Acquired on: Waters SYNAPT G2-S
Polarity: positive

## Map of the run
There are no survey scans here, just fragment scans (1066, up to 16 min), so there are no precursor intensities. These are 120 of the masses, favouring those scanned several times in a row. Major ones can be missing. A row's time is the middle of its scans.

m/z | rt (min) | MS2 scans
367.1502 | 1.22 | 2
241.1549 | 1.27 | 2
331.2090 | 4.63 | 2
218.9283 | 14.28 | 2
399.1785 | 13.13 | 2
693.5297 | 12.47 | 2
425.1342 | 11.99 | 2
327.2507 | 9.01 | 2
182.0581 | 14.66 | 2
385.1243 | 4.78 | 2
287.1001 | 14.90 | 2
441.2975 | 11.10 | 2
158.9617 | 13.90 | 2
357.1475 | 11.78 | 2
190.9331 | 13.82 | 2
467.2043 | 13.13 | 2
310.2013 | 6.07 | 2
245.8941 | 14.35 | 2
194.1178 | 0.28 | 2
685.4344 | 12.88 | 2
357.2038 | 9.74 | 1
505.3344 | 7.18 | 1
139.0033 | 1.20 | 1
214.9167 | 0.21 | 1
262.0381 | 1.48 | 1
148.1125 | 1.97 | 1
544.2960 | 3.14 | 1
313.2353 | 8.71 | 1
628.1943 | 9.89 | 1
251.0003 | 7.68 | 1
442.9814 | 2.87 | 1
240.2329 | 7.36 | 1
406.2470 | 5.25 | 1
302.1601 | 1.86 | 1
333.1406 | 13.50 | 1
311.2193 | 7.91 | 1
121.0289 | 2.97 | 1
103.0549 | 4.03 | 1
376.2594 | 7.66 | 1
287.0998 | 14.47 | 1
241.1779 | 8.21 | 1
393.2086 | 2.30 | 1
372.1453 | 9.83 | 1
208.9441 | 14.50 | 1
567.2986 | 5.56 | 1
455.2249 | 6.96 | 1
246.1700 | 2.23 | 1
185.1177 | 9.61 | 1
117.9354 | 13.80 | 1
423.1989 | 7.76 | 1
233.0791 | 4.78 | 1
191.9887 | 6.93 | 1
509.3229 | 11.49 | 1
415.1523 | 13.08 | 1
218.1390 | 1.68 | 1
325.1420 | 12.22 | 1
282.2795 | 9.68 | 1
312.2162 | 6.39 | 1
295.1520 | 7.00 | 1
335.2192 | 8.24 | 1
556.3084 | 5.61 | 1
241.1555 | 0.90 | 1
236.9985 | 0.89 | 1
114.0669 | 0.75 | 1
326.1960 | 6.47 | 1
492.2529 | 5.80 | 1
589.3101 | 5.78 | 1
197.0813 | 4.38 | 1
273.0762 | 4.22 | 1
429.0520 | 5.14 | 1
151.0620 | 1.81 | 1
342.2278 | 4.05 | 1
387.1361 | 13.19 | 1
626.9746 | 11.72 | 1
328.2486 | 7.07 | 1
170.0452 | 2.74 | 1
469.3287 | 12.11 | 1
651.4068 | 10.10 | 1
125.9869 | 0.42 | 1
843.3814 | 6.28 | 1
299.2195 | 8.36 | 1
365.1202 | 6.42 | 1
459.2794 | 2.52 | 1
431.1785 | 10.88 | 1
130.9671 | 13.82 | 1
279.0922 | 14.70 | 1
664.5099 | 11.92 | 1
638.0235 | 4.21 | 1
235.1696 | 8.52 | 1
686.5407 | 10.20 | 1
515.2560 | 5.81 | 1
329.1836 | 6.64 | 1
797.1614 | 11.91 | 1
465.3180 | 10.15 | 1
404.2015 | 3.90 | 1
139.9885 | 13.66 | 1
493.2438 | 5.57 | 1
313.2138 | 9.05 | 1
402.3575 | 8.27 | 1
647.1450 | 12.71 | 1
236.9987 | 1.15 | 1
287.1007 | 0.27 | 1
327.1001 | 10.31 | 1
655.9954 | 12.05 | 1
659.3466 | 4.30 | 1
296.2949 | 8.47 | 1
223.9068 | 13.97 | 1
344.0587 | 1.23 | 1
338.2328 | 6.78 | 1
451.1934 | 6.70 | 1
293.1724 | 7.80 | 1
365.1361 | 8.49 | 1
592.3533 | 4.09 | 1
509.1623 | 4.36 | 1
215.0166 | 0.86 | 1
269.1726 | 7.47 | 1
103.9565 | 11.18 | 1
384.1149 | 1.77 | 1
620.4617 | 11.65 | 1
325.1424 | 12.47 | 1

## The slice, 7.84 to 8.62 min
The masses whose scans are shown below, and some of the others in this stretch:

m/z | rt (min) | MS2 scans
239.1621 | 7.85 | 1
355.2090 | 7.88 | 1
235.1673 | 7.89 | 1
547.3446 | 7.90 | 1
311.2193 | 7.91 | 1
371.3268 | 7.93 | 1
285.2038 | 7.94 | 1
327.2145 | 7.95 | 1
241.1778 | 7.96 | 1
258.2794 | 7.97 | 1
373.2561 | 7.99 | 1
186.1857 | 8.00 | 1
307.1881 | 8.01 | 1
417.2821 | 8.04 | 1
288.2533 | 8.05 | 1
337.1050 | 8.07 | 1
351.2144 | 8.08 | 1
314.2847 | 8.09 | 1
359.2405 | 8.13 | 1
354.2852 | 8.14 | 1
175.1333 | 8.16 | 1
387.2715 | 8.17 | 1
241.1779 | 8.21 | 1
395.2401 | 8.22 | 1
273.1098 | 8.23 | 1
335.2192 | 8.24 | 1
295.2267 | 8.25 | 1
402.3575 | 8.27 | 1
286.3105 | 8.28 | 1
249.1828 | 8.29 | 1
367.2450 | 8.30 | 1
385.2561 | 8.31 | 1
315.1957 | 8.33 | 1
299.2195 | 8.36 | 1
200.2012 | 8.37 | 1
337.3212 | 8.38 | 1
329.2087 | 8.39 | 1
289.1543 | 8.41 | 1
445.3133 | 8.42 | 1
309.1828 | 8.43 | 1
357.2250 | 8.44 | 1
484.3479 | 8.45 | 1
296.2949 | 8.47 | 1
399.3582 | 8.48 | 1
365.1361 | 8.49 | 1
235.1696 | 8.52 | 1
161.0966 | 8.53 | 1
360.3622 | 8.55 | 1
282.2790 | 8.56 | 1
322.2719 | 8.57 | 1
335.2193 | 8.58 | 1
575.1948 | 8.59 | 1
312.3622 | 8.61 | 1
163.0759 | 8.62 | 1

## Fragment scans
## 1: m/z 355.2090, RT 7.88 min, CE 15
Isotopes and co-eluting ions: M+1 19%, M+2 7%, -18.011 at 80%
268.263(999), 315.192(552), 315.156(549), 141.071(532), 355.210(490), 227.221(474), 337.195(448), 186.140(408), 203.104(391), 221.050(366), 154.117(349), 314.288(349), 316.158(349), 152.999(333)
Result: Fragments with one fitting formula: 141.071 C11H9+. Formula: undetermined. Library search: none.

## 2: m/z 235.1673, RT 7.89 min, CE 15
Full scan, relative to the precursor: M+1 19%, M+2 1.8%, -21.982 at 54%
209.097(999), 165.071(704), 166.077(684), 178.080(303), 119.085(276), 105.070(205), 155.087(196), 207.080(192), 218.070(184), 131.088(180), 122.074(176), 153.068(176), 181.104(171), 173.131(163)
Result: Fragments with one fitting formula: 105.070 C8H9+. Formula: undetermined. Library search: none.

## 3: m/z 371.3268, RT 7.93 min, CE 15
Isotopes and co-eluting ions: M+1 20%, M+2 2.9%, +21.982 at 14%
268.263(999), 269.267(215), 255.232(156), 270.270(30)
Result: Tentative composition C21H43N2O3+.
Annotated peaks: 255.232 = C16H31O2+; 268.263 = C17H34NO+

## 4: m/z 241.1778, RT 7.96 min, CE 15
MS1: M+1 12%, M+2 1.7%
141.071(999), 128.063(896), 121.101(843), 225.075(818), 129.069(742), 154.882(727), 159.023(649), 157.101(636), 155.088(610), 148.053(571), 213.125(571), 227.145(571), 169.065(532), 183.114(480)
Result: Fragments with one fitting formula: 121.101 C9H13+. Formula: undetermined. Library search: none.

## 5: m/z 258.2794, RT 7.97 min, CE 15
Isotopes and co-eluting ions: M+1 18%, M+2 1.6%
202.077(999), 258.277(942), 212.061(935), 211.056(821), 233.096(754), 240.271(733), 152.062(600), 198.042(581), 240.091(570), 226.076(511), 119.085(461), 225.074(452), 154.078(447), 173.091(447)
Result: Tentative composition C16H36NO+. This scan alone may not settle the call. Much of the strong signal is not assigned to this ion.

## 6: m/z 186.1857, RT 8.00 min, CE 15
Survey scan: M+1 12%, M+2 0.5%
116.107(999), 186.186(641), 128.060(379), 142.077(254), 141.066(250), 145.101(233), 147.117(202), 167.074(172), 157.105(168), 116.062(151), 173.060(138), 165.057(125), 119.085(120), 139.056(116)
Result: Ion formula C11H24NO+; adduct and structure open. This scan alone may not settle the call. Much of the strong signal is not assigned to this ion.

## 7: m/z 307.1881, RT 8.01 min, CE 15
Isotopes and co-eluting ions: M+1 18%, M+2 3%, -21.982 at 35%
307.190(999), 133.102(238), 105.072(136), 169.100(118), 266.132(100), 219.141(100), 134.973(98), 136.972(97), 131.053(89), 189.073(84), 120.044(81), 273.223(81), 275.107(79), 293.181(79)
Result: Formula: undetermined. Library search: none.

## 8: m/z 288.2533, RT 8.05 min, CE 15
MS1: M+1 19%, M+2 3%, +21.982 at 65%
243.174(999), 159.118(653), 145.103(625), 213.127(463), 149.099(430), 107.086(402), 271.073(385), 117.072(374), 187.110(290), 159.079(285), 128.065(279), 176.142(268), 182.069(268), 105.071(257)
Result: Tentative composition C16H34NO3+. This scan alone may not settle the call. Much of the strong signal is not assigned to this ion.

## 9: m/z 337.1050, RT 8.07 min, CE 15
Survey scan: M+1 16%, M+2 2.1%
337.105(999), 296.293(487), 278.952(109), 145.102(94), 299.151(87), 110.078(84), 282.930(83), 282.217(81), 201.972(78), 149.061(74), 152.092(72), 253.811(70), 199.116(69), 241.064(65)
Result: Fragments with one fitting formula: 145.102 C11H13+. Formula: undetermined. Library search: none.

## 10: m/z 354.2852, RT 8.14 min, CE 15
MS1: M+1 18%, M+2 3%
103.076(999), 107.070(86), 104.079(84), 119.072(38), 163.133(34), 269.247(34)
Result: Tentative composition C17H40NO6+.
Annotated peaks: 103.076 = C5H11O2+; 107.070 = C4H11O3+
Candidates for C17H36O6 [M+NH4]+, with the chance of each: CCCCOCCOCCOCOCCOCCOCCCC: 0.50; not listed: 0.50

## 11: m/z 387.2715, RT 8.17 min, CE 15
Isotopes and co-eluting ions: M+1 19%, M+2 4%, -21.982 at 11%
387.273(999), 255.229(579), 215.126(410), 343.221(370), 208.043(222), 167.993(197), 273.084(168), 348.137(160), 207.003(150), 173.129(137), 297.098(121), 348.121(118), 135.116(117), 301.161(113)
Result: Losses from the precursor: C5H8O4 to 255.229. Formula: undetermined. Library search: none.

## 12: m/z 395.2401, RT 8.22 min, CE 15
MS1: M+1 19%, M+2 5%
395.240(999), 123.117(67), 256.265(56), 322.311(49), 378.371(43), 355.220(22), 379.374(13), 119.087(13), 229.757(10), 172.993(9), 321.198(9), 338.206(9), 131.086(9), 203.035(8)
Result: Fragments with one fitting formula: 131.086 C10H11+, 123.117 C9H15+. Formula: undetermined. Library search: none.

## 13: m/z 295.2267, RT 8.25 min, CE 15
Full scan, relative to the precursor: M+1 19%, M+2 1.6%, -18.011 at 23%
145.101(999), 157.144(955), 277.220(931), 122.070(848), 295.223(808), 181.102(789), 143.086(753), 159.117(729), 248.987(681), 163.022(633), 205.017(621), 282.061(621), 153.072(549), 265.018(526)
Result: Tentative composition C18H31O3+. Much of the strong signal is not assigned to this ion.

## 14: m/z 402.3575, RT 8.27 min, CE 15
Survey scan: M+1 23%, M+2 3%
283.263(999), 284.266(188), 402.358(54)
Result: Tentative composition C23H48NO4+.
Annotated peaks: 283.263 = C18H35O2+; 402.358 = precursor
Candidates for C23H48NO4 [M]+, with the chance of each: 2-hexadecanoyloxyethyl-bis(2-hydroxyethyl)-methylazanium, CCCCCCCCCCCCCCCC(=O)OCC[N+](C)(CCO)CCO: 0.12; not listed: 0.88

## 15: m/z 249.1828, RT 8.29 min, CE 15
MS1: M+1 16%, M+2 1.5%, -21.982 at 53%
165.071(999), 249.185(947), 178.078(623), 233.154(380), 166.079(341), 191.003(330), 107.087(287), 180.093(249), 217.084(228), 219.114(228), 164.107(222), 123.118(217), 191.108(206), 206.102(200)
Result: Fragments with one fitting formula: 123.118 C9H15+. Formula: undetermined. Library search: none.

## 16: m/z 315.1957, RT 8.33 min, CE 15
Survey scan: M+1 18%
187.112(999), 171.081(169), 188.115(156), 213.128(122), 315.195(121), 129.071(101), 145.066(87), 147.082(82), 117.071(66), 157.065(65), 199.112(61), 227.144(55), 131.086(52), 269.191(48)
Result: 1,4a-dimethyl-9-oxo-7-propan-2-yl-3,4,10,10a-tetrahydro-2H-phenanthrene-1-carboxylic acid, C20H26O3, [M+H]+, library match (level 2). SMILES CC(C)c1ccc2c(c1)C(=O)CC1C(C)(C(=O)O)CCCC21C Regioisomers cannot be ruled out by MS2.
Annotated peaks: 117.071 = C9H9+; 129.071 = C10H9+; 131.086 = C10H11+; 145.066 = C10H9O+; 147.082 = C10H11O+; 157.065 = C11H9O+; 171.081 = C12H11O+; 187.112 = C13H15O+; 199.112 = C14H15O+; 213.128 = C15H17O+; 227.144 = C16H19O+ loss of C4H8O2; 269.191 = C19H25O+ loss of CH2O2; 315.195 = precursor

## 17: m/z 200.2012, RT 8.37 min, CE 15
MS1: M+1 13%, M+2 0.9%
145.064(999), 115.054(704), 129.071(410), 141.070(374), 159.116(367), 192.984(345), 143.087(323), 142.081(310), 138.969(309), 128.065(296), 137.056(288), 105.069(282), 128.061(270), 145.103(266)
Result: Tentative composition C12H26NO+. This scan alone may not settle the call. Much of the strong signal is not assigned to this ion.

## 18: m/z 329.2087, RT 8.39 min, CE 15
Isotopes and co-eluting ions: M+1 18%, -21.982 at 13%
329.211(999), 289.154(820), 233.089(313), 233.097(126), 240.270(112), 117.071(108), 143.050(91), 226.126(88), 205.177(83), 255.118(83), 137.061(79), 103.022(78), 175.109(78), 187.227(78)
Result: Fragments with one fitting formula: 117.071 C9H9+. Formula: undetermined. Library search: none.

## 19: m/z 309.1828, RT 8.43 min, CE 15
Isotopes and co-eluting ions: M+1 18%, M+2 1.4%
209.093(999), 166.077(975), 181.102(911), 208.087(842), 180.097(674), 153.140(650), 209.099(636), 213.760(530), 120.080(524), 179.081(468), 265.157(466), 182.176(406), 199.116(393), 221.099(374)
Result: Formula: undetermined. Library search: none.

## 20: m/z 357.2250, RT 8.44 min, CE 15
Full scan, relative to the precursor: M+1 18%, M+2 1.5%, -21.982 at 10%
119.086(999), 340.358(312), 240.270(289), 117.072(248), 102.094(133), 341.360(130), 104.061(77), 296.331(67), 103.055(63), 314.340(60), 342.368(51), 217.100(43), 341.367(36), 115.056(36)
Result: Fragments with one fitting formula: 119.086 C9H11+, 103.055 C8H7+. Formula: undetermined. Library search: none.

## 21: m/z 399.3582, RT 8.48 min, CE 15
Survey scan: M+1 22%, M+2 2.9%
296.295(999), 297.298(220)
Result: Likely pendecamaine, CCCCCCCCCCCCCCCC(=O)NCCC[N+](C)(C)CC(=O)[O-] or a close isomer (C23H46N2O3, [M+H]+). Class: Carboxylic acids and derivatives.
Annotated peaks: 296.295 = C19H38NO+

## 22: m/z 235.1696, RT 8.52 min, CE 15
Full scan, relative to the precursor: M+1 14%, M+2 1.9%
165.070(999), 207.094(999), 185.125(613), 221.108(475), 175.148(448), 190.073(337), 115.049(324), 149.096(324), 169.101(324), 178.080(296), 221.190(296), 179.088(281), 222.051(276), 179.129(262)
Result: Tentative composition C15H23O2+. This scan alone may not settle the call. Much of the strong signal is not assigned to this ion.

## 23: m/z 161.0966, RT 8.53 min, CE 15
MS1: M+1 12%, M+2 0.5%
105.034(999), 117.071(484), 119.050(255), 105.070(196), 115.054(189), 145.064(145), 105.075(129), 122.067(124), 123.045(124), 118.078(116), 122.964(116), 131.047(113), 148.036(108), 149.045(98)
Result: Tentative composition C11H13O+.
Annotated peaks: 105.034 = C7H5O+ loss of C4H8; 105.070 = C8H9+ loss of C3H4O; 115.054 = C9H7+ loss of C2H6O; 119.050 = C8H7O+ loss of C3H6; 145.064 = C10H9O+ loss of CH4

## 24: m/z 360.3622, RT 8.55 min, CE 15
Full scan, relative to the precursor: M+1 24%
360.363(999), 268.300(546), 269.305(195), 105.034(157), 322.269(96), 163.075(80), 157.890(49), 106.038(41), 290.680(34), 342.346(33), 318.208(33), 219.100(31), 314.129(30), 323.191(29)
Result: [M]+ of C25H46N; a weak lead is Cetalkonium, CCCCCCCCCCCCCCCC[N+](C)(C)Cc1ccccc1 or something close to it. Class: Benzene and substituted derivatives.
Annotated peaks: 268.300 = C18H38N+ loss of C7H8; 360.363 = precursor

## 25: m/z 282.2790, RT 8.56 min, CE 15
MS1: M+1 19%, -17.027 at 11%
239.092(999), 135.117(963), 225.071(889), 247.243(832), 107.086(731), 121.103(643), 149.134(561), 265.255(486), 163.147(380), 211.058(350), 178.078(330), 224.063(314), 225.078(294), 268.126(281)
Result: Losses from the precursor: H2O + NH3 to 247.243. Formula: undetermined. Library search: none.

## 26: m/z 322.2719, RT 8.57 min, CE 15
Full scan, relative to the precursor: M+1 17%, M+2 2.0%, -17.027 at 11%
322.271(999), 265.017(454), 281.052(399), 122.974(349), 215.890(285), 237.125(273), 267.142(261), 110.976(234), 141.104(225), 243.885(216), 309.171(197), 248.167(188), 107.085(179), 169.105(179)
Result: Formula: undetermined. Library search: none.

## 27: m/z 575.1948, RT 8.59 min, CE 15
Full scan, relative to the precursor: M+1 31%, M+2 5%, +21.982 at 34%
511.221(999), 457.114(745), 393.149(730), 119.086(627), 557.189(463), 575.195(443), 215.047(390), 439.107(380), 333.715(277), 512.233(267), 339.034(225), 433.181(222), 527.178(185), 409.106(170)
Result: Fragments with one fitting formula: 119.086 C9H11+. Candidate ion formulas, none certain: C29H37O8P2+ 0.28. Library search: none.

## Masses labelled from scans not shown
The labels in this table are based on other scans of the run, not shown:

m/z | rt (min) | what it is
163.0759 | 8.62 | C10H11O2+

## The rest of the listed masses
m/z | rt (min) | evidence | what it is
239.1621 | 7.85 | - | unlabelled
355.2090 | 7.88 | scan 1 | unlabelled
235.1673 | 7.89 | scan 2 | unlabelled
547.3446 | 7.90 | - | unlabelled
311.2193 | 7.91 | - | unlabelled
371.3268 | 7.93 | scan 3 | tentatively C21H43N2O3+
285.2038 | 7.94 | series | probably a PEG-type polymer or detergent, one of a series 44.026 Da apart in neutral mass
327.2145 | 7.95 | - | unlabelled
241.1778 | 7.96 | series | probably a PEG-type polymer or detergent, one of a series 44.026 Da apart in neutral mass
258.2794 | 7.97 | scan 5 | tentatively C16H36NO+ (the spectrum may be mixed)
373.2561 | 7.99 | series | probably a PEG-type polymer or detergent, one of a series 44.026 Da apart in neutral mass
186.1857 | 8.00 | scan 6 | probably C11H24NO+ (the spectrum may be mixed)
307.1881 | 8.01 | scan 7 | unlabelled
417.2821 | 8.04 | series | probably a PEG-type polymer or detergent, one of a series 44.026 Da apart in neutral mass
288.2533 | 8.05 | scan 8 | tentatively C16H34NO3+ (the spectrum may be mixed)
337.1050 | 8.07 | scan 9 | unlabelled
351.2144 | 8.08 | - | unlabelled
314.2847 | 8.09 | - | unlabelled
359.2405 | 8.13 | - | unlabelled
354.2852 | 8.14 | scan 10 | tentatively C17H40NO6+
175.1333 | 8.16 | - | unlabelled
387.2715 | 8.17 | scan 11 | unlabelled
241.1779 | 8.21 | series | probably a PEG-type polymer or detergent, one of a series 44.026 Da apart in neutral mass
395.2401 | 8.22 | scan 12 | unlabelled
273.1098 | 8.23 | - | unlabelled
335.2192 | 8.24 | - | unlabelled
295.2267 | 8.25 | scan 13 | tentatively C18H31O3+ (the spectrum may be mixed)
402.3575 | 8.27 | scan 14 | tentatively C23H48NO4+
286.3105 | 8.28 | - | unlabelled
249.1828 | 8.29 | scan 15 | unlabelled
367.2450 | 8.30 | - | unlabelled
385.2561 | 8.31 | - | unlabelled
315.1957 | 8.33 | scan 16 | putatively 1,4a-dimethyl-9-oxo-7-propan-2-yl-3,4,10,10a-tetrahydro-2H-phenanthrene-1-carboxylic acid, C20H26O3 [M+H]+
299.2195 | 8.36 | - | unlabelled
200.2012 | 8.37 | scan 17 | tentatively C12H26NO+ (the spectrum may be mixed)
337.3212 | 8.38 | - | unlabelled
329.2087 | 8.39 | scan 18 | unlabelled
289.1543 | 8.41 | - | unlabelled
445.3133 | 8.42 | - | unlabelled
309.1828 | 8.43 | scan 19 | unlabelled
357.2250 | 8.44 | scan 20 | unlabelled
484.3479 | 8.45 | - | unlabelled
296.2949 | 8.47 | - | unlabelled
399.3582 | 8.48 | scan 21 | likely pendecamaine or an isomer, C23H46N2O3 [M+H]+, usually a lab contaminant
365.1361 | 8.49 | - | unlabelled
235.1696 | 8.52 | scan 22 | tentatively C15H23O2+ (the spectrum may be mixed)
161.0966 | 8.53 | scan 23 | tentatively C11H13O+
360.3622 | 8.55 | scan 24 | tentatively Cetalkonium or an isomer, C25H46N [M]+, usually a lab contaminant
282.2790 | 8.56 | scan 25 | unlabelled
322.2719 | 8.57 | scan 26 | unlabelled
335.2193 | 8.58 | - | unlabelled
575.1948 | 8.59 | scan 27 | unlabelled
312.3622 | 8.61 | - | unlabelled